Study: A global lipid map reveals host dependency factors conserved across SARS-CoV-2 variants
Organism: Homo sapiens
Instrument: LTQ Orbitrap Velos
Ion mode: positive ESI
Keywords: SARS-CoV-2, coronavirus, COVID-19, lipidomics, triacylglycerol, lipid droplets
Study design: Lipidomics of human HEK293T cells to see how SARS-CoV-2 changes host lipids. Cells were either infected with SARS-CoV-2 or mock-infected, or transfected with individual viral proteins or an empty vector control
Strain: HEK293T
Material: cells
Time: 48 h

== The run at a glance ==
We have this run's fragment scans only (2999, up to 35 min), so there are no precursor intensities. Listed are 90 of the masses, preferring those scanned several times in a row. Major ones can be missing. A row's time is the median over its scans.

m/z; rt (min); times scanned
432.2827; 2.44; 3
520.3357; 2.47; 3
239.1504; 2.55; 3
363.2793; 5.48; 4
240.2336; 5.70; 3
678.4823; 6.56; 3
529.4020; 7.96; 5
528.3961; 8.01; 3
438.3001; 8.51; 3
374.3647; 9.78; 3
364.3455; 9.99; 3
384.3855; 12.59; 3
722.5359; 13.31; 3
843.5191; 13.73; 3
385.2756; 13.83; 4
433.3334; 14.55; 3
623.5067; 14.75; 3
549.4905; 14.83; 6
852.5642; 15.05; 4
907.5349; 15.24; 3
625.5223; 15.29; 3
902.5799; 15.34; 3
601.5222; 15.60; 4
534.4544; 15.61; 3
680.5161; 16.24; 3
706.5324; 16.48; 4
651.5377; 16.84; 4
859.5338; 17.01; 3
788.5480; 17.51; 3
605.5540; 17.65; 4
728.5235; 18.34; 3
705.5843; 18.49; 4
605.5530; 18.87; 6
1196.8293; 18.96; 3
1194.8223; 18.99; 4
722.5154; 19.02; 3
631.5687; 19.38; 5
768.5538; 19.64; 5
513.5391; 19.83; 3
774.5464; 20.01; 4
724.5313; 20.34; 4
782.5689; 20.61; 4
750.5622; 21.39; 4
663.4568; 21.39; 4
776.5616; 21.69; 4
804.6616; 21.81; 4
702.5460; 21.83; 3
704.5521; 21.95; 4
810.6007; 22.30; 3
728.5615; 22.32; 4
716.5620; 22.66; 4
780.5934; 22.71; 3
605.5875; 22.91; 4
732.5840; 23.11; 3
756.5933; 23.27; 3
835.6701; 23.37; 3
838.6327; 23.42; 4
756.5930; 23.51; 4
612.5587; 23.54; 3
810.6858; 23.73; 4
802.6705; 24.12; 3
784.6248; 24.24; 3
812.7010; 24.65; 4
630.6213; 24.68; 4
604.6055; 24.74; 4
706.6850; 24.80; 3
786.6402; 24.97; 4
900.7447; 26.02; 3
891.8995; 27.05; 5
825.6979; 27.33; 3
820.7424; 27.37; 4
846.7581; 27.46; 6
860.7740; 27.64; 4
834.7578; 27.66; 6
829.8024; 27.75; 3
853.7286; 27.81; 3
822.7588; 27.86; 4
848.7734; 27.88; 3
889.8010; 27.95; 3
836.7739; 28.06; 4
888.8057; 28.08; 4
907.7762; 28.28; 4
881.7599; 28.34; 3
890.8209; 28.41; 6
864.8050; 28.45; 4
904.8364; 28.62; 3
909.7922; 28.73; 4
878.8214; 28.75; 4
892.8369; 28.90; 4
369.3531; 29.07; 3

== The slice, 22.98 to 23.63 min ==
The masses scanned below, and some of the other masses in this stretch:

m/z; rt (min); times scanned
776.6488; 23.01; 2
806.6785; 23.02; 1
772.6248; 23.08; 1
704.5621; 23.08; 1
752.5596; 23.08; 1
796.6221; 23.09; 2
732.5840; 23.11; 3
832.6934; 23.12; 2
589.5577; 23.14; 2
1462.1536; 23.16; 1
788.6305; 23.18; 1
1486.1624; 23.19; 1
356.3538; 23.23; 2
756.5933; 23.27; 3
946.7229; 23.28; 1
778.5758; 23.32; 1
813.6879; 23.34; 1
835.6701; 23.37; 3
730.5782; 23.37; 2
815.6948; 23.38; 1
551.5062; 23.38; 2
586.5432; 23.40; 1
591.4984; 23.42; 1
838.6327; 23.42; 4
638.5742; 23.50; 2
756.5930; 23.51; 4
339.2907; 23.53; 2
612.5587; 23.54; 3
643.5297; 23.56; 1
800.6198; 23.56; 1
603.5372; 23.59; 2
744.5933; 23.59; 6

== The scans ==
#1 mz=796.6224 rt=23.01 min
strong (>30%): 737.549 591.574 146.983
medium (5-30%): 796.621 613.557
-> Best ion formula, uncertain: C44H88NNaO7P+. (p = 0.80). Likely class: Glycerophospholipids.
Peaks:
- 146.983 = C2H5NaO4P+
- 591.574 = C39H75O3+
- 737.549 = C41H79NaO7P+ loss of C3H9N
- 796.621 = C44H88NNaO7P+ precursor

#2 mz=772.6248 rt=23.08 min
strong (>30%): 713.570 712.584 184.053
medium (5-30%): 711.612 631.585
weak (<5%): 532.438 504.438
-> Best ion formula, uncertain: C44H87NO7P+. A better scan would help confirm this.

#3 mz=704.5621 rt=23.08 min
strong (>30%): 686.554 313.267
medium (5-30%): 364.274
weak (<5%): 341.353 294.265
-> Best ion formula, uncertain: C39H79NO7P+. (p = 0.64).
Peaks:
- 686.554 = C39H77NO6P+ loss of H2O

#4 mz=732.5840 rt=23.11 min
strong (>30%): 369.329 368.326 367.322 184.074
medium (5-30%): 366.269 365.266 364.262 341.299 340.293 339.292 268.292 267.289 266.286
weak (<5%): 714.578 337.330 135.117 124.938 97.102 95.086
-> Best ion formula, uncertain: C41H81NO7P+. The selected precursor is its M+2 isotope peak. (p = 0.87)

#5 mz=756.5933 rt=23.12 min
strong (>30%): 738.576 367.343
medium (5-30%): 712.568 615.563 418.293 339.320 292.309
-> Best ion formula, uncertain: C43H83NO7P+. A better scan would help confirm this.

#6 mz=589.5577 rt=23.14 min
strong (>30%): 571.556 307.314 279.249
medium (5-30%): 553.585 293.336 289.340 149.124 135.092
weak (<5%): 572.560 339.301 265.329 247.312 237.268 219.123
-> Best ion formula, uncertain: C39H73O3+. A better scan would help confirm this. Much of the strong signal is not assigned to this ion.

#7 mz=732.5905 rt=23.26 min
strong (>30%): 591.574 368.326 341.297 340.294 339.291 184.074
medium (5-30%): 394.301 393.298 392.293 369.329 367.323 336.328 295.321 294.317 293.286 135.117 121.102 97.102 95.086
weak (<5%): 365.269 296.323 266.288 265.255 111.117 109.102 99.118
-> Best ion formula, uncertain: C41H83NO7P+. (p = 0.81). Likely class: Glycerophospholipids.
Peaks:
- 95.086 = C7H11+
- 97.102 = C7H13+
- 109.102 = C8H13+
- 111.117 = C8H15+
- 121.102 = C9H13+
- 135.117 = C10H15+
- 184.074 = C5H15NO4P+
- 293.286 = C20H37O+
- 294.317 = C20H40N+
- 336.328 = C22H42NO+
- 339.291 = C21H39O3+
- 365.269 = C22H37O4+
- 367.323 = C23H43O3+
- 591.574 = C39H75O3+ loss of C2H8NO4P

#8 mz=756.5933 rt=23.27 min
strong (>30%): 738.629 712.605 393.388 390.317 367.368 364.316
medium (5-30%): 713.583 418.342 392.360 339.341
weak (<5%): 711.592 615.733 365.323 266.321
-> Best ion formula, uncertain: C43H83NO7P+. (p = 0.79). Likely class: Glycerophospholipids. A better scan would help confirm this.
Peaks:
- 365.323 = C27H41+
- 390.317 = C28H40N+
- 712.605 = C42H83NO5P+ loss of CO2

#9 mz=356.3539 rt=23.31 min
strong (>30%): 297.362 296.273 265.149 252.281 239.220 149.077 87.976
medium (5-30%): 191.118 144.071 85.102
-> Composition C22H46NO2+; not identified further. Much of the strong signal is not assigned to this ion.

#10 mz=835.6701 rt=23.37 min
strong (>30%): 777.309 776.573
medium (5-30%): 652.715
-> Composition C47H93N2NaO6P+; not identified further. A better scan would help confirm this.

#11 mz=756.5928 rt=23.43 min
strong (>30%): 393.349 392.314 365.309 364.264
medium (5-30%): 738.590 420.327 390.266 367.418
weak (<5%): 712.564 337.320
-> Composition C43H83NO7P+; not identified further. A better scan would help confirm this.

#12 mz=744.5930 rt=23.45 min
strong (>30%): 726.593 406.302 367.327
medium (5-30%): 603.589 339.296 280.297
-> Composition C42H83NO7P+; not identified further.

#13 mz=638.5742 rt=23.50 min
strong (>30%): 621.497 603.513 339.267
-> Composition C39H76NO5+; not identified further. A better scan would help confirm this. Much of the strong signal is not assigned to this ion.

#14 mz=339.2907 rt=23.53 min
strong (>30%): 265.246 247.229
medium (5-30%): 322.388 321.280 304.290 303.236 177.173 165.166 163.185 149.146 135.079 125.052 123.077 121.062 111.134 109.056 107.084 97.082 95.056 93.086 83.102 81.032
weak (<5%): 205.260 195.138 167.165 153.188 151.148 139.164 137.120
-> Best ion formula, uncertain: C21H39O3+. Much of the strong signal is not assigned to this ion.

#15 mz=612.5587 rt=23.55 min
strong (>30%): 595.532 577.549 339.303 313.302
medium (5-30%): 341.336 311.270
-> Best ion formula, uncertain: C37H74NO5+. Much of the strong signal is not assigned to this ion.

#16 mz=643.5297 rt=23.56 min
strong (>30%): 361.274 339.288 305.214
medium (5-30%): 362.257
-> C39H72NaO5+; most likely C39H72O5 as [M+Na]+. No structure assigned. (p = 0.81). Likely class: Glycerolipids.
Peaks:
- 339.288 = C19H40NaO3+

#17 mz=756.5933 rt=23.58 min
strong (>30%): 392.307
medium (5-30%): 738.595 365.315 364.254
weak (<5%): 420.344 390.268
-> Best ion formula, uncertain: C43H83NO7P+. (p = 0.56)

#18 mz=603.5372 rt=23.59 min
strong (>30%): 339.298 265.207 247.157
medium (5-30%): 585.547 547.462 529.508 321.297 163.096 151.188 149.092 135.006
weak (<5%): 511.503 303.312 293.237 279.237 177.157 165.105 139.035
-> Composition C39H71O4+; not identified further. A better scan would help confirm this. Much of the strong signal is not assigned to this ion.

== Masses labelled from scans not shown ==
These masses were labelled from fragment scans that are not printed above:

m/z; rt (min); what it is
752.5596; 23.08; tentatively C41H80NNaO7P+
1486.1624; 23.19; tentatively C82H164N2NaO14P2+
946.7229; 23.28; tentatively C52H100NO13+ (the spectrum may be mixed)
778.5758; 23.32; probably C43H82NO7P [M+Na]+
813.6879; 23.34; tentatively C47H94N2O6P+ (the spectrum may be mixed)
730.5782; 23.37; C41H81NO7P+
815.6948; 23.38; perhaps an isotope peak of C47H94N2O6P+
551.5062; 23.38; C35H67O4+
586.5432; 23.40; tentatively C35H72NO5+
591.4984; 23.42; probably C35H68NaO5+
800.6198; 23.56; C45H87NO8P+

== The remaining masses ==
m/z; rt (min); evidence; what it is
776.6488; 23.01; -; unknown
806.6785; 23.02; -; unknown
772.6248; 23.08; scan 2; tentatively C44H87NO7P+
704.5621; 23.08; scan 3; tentatively C39H79NO7P+
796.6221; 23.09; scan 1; tentatively C44H88NNaO7P+
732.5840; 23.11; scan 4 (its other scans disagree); perhaps an isotope peak of C41H81NO7P+
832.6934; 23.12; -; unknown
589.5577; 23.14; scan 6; tentatively C39H73O3+ (the spectrum may be mixed)
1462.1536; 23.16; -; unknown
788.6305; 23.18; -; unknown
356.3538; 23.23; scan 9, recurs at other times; probably C22H46NO2+ (the spectrum may be mixed) (perhaps background, or a peak's tail)
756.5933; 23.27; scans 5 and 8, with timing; probably [M+H]+ of the molecule that gives 778.5758 (C43H82NO7P)
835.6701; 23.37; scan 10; probably C47H93N2NaO6P+
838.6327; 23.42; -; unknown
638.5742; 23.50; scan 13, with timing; probably [M+NH4]+ of the molecule that gives 643.5297 (C39H72O5)
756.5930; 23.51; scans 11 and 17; probably C43H83NO7P+
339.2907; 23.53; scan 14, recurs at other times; tentatively C21H39O3+ (the spectrum may be mixed) (perhaps background, or a peak's tail)
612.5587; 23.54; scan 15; tentatively C37H74NO5+ (the spectrum may be mixed)
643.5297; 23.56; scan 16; probably C39H72O5 [M+Na]+
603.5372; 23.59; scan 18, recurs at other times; probably C39H71O4+ (the spectrum may be mixed) (perhaps background, or a peak's tail)
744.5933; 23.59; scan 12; probably C42H83NO7P+

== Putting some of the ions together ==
- At 23.32 min, 2 masses probably come from one molecule, C43H82NO7P: 778.5758 [M+Na]+ and 756.5933 [M+H]+.
- At 23.56 min, 2 masses probably come from one molecule, C39H72O5: 643.5297 [M+Na]+ and 638.5742 [M+NH4]+.